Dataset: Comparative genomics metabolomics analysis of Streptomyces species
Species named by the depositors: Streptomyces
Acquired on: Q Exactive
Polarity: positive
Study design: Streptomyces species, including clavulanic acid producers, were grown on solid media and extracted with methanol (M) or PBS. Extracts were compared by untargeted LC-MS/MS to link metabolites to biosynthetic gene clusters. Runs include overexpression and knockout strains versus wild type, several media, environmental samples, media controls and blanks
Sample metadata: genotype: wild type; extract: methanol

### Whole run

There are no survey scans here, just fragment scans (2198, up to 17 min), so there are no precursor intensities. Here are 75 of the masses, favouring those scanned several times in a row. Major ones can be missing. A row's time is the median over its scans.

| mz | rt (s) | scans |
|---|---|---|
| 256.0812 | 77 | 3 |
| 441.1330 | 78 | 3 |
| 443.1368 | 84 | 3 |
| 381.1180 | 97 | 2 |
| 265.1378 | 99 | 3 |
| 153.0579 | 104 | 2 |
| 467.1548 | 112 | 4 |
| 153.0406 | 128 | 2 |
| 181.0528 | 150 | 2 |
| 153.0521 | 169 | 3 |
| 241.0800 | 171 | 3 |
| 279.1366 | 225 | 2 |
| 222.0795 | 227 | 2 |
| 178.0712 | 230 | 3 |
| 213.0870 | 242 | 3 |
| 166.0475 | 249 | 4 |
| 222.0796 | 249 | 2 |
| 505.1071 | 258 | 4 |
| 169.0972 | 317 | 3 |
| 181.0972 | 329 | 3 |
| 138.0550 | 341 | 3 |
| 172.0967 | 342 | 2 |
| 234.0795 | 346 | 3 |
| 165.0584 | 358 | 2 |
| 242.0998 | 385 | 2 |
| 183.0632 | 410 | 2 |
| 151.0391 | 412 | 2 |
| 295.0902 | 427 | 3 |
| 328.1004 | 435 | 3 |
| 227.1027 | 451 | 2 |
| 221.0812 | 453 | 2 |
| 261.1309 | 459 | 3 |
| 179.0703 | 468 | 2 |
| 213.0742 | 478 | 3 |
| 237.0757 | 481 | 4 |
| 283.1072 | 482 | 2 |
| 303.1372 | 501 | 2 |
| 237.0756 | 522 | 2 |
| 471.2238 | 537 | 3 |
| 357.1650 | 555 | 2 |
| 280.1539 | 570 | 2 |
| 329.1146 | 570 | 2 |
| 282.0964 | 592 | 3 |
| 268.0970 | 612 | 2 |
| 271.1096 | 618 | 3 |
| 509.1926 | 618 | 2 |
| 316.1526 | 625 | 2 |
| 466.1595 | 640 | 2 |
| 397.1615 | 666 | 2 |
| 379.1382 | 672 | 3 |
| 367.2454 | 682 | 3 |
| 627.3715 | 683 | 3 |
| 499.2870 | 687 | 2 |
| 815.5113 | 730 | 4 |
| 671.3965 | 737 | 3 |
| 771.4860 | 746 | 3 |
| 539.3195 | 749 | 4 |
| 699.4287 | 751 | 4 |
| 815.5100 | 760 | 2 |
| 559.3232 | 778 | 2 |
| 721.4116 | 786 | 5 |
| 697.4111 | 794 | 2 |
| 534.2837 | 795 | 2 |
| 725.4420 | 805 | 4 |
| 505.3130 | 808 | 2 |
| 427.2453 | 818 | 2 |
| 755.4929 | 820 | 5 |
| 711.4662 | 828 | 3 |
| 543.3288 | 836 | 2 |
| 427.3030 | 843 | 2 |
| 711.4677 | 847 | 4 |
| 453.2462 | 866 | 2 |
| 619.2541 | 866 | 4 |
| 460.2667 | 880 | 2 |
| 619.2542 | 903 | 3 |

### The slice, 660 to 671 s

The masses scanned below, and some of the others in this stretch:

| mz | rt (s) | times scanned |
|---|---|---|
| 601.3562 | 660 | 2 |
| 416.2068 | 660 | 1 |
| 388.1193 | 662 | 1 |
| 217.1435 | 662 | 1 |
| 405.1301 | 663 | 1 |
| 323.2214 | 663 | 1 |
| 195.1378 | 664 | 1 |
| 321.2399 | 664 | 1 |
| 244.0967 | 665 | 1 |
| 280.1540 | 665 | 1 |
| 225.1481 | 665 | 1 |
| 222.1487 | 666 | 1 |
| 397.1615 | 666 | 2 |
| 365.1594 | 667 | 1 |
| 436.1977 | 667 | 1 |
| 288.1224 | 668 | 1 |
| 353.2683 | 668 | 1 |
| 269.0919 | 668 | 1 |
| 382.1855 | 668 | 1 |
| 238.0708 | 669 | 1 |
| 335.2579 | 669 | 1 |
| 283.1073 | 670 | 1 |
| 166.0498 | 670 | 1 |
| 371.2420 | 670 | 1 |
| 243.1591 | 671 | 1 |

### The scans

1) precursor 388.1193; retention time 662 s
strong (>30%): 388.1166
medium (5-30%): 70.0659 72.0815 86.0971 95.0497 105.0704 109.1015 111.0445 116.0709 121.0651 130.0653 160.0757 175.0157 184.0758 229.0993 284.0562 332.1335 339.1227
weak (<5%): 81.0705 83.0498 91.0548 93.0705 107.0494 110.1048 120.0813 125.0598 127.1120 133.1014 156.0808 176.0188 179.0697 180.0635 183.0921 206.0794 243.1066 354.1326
Precursor loses H2S to 354.1326. By mass alone: 160.0757 C10H10NO+, 156.0808 C11H10N+, 133.1014 C10H13+, 130.0653 C9H8N+, 127.1120 C8H15O+, 125.0598 C7H9O2+, 121.0651 C8H9O+, 120.0813 C8H10N+, 116.0709 C5H10NO2+, 111.0445 C6H7O2+, 109.1015 C8H13+, 107.0494 C7H7O+, 105.0704 C8H9+, 95.0497 C6H7O+, 93.0705 C7H9+, 91.0548 C7H7+, 86.0971 C5H12N+, 83.0498 C5H7O+, 81.0705 C6H9+, 72.0815 C4H10N+, 70.0659 C4H8N+. Possible markers: 130.0653 (indole methylene), 91.0548 (benzyl or tropylium), 70.0659 (proline immonium). Tentative formulas, best first: C20H19FNO6+ 0.28. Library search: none.

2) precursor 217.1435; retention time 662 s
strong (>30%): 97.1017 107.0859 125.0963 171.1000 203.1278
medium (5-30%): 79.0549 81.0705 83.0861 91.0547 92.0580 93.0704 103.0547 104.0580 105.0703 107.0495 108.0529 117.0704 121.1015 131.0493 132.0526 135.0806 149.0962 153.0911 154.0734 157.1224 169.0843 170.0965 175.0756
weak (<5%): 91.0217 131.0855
Tentatively Dimethyl azelate, COC(=O)CCCCCCCC(=O)OC (C11H20O4, [M+H]+). Confidence 0.68.
Peaks:
- 79.0549: C6H7+
- 81.0705: C6H9+
- 83.0861: C6H11+
- 91.0547: C7H7+
- 93.0704: C7H9+
- 97.1017: C7H13+
- 103.0547: C8H7+
- 105.0703: C8H9+
- 107.0495: C7H7O+
- 107.0859: C8H11+
- 117.0704: C9H9+
- 121.1015: C9H13+
- 125.0963: C8H13O+ (loss of C3H8O3)
- 131.0855: C10H11+
- 135.0806: C9H11O+
- 149.0962: C10H13O+
- 153.0911: C9H13O2+
- 157.1224: C9H17O2+ (loss of C2H4O2)
- 203.1278: C10H19O4+ (loss of CH2)
Candidates for C11H20O4 [M+H]+, with the chance of each:
- 0.68 Dimethyl azelate, COC(=O)CCCCCCCC(=O)OC
- 0.04 10-Methoxy-10-oxodecanoic acid, COC(=O)CCCCCCCCC(=O)O
- 0.28 not listed

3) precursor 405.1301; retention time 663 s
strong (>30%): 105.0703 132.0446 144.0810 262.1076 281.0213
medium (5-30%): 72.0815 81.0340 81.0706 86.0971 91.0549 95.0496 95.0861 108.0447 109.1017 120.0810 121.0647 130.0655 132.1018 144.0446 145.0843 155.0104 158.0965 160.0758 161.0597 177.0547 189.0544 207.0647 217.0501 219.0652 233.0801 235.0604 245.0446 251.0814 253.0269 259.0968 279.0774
By mass alone: 158.0965 C11H12N+, 144.0810 C10H10N+, 132.1018 C6H14NO2+, 130.0655 C9H8N+, 121.0647 C8H9O+, 120.0810 C8H10N+, 109.1017 C8H13+, 108.0447 C6H6NO+, 105.0703 C8H9+, 95.0861 C7H11+, 95.0496 C6H7O+, 91.0549 C7H7+, 86.0971 C5H12N+, 81.0706 C6H9+, 81.0340 C5H5O+, 72.0815 C4H10N+. Possible markers: 91.0549 (benzyl or tropylium), 86.0971 (leucine or isoleucine immonium). No confident formula. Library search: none.

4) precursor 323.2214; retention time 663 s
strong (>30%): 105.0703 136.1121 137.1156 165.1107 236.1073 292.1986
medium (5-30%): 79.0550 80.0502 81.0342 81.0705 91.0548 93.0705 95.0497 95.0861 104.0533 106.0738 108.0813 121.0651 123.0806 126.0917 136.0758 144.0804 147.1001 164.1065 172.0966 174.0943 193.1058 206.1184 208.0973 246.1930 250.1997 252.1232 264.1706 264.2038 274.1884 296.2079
Composition C19H31O4+; not identified further. This scan alone may not settle the call. Much of the strong signal is not assigned to this ion.

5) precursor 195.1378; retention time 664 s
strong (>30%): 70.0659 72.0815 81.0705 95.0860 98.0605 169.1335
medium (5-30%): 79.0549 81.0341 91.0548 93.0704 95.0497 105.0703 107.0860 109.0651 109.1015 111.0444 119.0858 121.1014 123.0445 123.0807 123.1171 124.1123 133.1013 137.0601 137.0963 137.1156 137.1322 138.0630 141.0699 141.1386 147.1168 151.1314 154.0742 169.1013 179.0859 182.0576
By mass alone: 147.1168 C11H15+, 141.1386 C8H17N2+, 137.0963 C9H13O+, 137.0601 C8H9O2+, 133.1013 C10H13+, 124.1123 C8H14N+, 123.1171 C9H15+, 123.0807 C8H11O+, 123.0445 C7H7O2+, 121.1014 C9H13+, 119.0858 C9H11+, 111.0444 C6H7O2+, 109.1015 C8H13+, 109.0651 C7H9O+, 107.0860 C8H11+, 105.0703 C8H9+, 95.0860 C7H11+, 95.0497 C6H7O+, 93.0704 C7H9+, 91.0548 C7H7+, 81.0705 C6H9+, 81.0341 C5H5O+, 79.0549 C6H7+, 72.0815 C4H10N+. Possible markers: 91.0548 (benzyl or tropylium). No confident formula. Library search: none.

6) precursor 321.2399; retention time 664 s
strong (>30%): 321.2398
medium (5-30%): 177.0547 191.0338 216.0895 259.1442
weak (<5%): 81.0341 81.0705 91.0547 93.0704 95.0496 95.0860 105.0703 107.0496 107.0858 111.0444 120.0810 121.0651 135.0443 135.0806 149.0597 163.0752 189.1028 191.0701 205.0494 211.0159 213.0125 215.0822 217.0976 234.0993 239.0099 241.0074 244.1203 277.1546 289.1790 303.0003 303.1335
By mass alone: 121.0651 C8H9O+, 120.0810 C8H10N+, 111.0444 C6H7O2+, 107.0858 C8H11+, 107.0496 C7H7O+, 105.0703 C8H9+, 95.0860 C7H11+, 95.0496 C6H7O+, 93.0704 C7H9+, 91.0547 C7H7+, 81.0705 C6H9+, 81.0341 C5H5O+. No confident formula. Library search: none.

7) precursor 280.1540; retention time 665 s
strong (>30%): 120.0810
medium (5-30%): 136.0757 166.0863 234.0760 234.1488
Composition C15H22NO4+; not identified further. Confidence 1.00.
Peaks:
- 120.0810: C8H10N+
- 136.0757: C8H10NO+
- 166.0863: C9H12NO2+
- 234.1488: C14H20NO2+ (loss of CH2O2)

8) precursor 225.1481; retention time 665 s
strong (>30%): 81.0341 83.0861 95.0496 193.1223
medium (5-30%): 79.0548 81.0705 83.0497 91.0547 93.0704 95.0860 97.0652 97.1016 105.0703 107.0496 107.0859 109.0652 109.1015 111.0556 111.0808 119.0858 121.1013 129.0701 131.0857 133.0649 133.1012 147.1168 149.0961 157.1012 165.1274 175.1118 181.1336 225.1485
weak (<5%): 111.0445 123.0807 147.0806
Ion C13H21O3+, likely [M+H]+ of C13H20O3; structure open. Confidence 0.98.
Peaks:
- 79.0548: C6H7+
- 81.0341: C5H5O+
- 81.0705: C6H9+
- 83.0497: C5H7O+
- 83.0861: C6H11+
- 91.0547: C7H7+
- 93.0704: C7H9+
- 95.0496: C6H7O+
- 95.0860: C7H11+
- 97.0652: C6H9O+
- 97.1016: C7H13+
- 105.0703: C8H9+
- 107.0496: C7H7O+
- 107.0859: C8H11+
- 109.0652: C7H9O+
- 109.1015: C8H13+
- 111.0445: C6H7O2+
- 111.0808: C7H11O+
- 119.0858: C9H11+
- 121.1013: C9H13+
- 123.0807: C8H11O+
- 129.0701: C10H9+
- 131.0857: C10H11+
- 133.1012: C10H13+ (loss of C3H8O3)
- 147.0806: C10H11O+
- 147.1168: C11H15+ (loss of C2H6O3)
- 149.0961: C10H13O+ (loss of C3H8O2)
- 157.1012: C12H13+
- 165.1274: C11H17O+ (loss of C2H4O2)
- 175.1118: C12H15O+
- 193.1223: C12H17O2+ (loss of CH4O)
- 225.1485: C13H21O3+ precursor
Candidates for C13H20O3 [M+H]+, with the chance of each:
- 0.18 methyl 8-(furan-2-yl)octanoate, COC(=O)CCCCCCCc1ccco1
- 0.82 not listed

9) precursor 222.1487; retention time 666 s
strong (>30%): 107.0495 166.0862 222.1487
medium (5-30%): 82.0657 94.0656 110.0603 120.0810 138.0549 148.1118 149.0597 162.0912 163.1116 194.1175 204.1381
Ion formula probably C13H20NO2+. Confidence 0.79.
Peaks:
- 82.0657: C5H8N+
- 94.0656: C6H8N+
- 107.0495: C7H7O+
- 110.0603: C6H8NO+
- 120.0810: C8H10N+
- 138.0549: C7H8NO2+ (loss of C6H12)
- 148.1118: C10H14N+ (loss of C3H6O2)
- 149.0597: C9H9O2+ (loss of C4H11N)
- 162.0912: C10H12NO+ (loss of C3H8O)
- 163.1116: C11H15O+ (loss of C2H5NO)
- 166.0862: C9H12NO2+ (loss of C4H8)
- 194.1175: C11H16NO2+ (loss of C2H4)
- 204.1381: C13H18NO+ (loss of H2O)
- 222.1487: C13H20NO2+ precursor

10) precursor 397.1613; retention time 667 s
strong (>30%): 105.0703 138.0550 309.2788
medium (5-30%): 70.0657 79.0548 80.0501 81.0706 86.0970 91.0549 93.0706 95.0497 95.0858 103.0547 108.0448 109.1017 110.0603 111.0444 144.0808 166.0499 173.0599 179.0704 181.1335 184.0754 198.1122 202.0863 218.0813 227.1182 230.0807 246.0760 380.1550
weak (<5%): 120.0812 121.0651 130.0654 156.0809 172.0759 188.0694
By mass alone: 144.0808 C10H10N+, 138.0550 C7H8NO2+, 111.0444 C6H7O2+, 110.0603 C6H8NO+, 109.1017 C8H13+, 108.0448 C6H6NO+, 105.0703 C8H9+, 103.0547 C8H7+, 95.0858 C7H11+, 95.0497 C6H7O+, 93.0706 C7H9+, 91.0549 C7H7+, 86.0970 C5H12N+, 81.0706 C6H9+, 80.0501 C5H6N+, 79.0548 C6H7+, 70.0657 C4H8N+. No confident formula. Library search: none.

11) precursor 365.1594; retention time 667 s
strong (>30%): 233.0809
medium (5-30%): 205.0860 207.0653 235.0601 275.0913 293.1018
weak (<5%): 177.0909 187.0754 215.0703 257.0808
Ion C19H25O7+, likely [M+H]+ of C19H24O7; structure open. Confidence 0.79.
Peaks:
- 177.0909: C11H13O2+
- 187.0754: C12H11O2+
- 205.0860: C12H13O3+
- 207.0653: C11H11O4+
- 215.0703: C13H11O3+
- 233.0809: C13H13O4+
- 235.0601: C12H11O5+
- 275.0913: C15H15O5+ (loss of C4H10O2)
- 293.1018: C15H17O6+ (loss of C4H8O)

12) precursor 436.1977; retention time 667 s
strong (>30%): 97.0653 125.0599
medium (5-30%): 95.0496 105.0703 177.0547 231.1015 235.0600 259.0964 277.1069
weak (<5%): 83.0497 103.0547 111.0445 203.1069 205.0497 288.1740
Ion formula probably C22H30NO8+. This scan alone may not settle the call. Confidence 0.68.
Peaks:
- 83.0497: C5H7O+
- 95.0496: C6H7O+
- 97.0653: C6H9O+
- 103.0547: C8H7+
- 105.0703: C8H9+
- 111.0445: C6H7O2+
- 125.0599: C7H9O2+
- 177.0547: C10H9O3+
- 203.1069: C13H15O2+
- 205.0497: C11H9O4+
- 231.1015: C14H15O3+
- 235.0600: C12H11O5+
- 259.0964: C15H15O4+
- 277.1069: C15H17O5+

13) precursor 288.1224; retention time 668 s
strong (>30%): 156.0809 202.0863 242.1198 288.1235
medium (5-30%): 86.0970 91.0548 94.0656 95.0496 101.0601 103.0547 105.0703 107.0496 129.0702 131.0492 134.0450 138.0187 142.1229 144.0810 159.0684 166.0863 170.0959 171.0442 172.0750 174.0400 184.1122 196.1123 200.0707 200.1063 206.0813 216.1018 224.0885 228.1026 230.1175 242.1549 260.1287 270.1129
Ion formula probably C16H18NO4+. Confidence 0.80.
Peaks:
- 86.0970: C5H12N+
- 91.0548: C7H7+
- 94.0656: C6H8N+
- 95.0496: C6H7O+
- 101.0601: C5H9O2+
- 103.0547: C8H7+
- 105.0703: C8H9+
- 107.0496: C7H7O+
- 129.0702: C10H9+
- 131.0492: C9H7O+
- 134.0450: C4H8NO4+
- 138.0187: C6H4NO3+
- 144.0810: C10H10N+
- 156.0809: C11H10N+
- 166.0863: C9H12NO2+
- 170.0959: C12H12N+
- 171.0442: C11H7O2+
- 184.1122: C13H14N+
- 196.1123: C14H14N+ (loss of C2H4O4)
- 200.0707: C12H10NO2+ (loss of C4H8O2)
- 202.0863: C12H12NO2+ (loss of C4H6O2)
- 206.0813: C11H12NO3+ (loss of C5H6O)
- 216.1018: C13H14NO2+ (loss of C3H4O2)
- 228.1026: C14H14NO2+ (loss of C2H4O2)
- 230.1175: C14H16NO2+ (loss of C2H2O2)
- 260.1287: C15H18NO3+ (loss of CO)
- 270.1129: C16H16NO3+ (loss of H2O)
- 288.1235: C16H18NO4+ precursor

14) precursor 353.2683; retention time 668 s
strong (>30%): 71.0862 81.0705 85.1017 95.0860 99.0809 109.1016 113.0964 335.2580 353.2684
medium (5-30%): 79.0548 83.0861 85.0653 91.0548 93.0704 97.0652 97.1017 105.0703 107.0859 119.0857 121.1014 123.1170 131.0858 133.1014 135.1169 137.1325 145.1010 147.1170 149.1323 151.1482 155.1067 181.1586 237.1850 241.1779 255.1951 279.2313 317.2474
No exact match. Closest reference: FA 18:1;O2 ([M+H-H2O]+ 297.2424), shifted by +56.0262 (+C3H4O). Ion formula C21H37O4+. The link is tentative.
Peaks:
- 71.0862: C5H11+
- 79.0548: C6H7+
- 81.0705: C6H9+
- 83.0861: C6H11+
- 85.1017: C6H13+
- 91.0548: C7H7+
- 93.0704: C7H9+
- 95.0860: C7H11+
- 97.1017: C7H13+
- 99.0809: C6H11O+
- 105.0703: C8H9+
- 107.0859: C8H11+
- 109.1016: C8H13+
- 113.0964: C7H13O+
- 119.0857: C9H11+
- 121.1014: C9H13+
- 123.1170: C9H15+
- 131.0858: C10H11+
- 133.1014: C10H13+
- 135.1169: C10H15+
- 137.1325: C10H17+
- 145.1010: C11H13+
- 147.1170: C11H15+
- 149.1323: C11H17+
- 151.1482: C11H19+
- 155.1067: C9H15O2+
- 181.1586: C12H21O+
- 237.1850: C15H25O2+
- 317.2474: C21H33O2+ (loss of 2 H2O)
- 335.2580: C21H35O3+ (loss of H2O)
- 353.2684: C21H37O4+ precursor

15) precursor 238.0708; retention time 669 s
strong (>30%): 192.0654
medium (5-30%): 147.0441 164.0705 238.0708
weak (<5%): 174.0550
Ion C11H12NO5+, likely [M+H]+ of C11H11NO5; structure open. Confidence 0.72.
Peaks:
- 147.0441: C9H7O2+ (loss of C2H5NO3)
- 164.0705: C9H10NO2+ (loss of C2H2O3)
- 174.0550: C10H8NO2+ (loss of CH2O2 + H2O)
- 192.0654: C10H10NO3+ (loss of CH2O2)
- 238.0708: C11H12NO5+ precursor
Candidates, with the chance of each:
- 0.22 O=C(CN1C(=O)CCC1C(=O)O)c1ccco1 as [M+H]+
- 0.11 2-[[2-(furan-2-yl)-2-oxoethyl]amino]pentanedioic acid, O=C(O)CCC(NCC(=O)c1ccco1)C(=O)O as [M+H-H2O]+
- 0.67 not listed

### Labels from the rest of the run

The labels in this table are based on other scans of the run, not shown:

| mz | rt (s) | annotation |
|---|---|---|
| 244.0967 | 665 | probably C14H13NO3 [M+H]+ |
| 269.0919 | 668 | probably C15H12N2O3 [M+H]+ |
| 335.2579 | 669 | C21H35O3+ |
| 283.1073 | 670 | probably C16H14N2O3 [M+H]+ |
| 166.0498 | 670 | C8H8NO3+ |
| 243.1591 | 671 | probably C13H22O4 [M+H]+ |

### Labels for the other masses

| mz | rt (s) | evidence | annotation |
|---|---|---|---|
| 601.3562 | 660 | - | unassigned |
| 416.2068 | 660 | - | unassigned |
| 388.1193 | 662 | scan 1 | unassigned |
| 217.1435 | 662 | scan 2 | tentatively Dimethyl azelate, C11H20O4 [M+H]+ |
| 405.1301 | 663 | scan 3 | unassigned |
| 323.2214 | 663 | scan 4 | probably C19H31O4+ (the spectrum may be mixed) |
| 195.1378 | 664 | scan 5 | unassigned |
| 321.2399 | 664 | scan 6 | unassigned |
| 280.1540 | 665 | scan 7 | C15H22NO4+ |
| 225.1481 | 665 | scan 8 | probably C13H20O3 [M+H]+ |
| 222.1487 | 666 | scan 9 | tentatively C13H20NO2+ |
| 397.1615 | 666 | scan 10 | unassigned |
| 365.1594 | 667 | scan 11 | probably C19H24O7 [M+H]+ |
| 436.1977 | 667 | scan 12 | tentatively C22H30NO8+ |
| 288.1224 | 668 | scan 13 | tentatively C16H18NO4+ |
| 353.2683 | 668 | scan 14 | C21H37O4+ |
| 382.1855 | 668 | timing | probably [M+NH4]+ of the molecule that gives 365.1594 (C19H24O7) |
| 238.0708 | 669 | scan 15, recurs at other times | probably C11H11NO5 [M+H]+ (perhaps background, or a peak's tail) |
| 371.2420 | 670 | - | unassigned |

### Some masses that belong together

- At 667 s, 2 masses probably come from one molecule, C19H24O7: 365.1594 [M+H]+ and 382.1855 [M+NH4]+.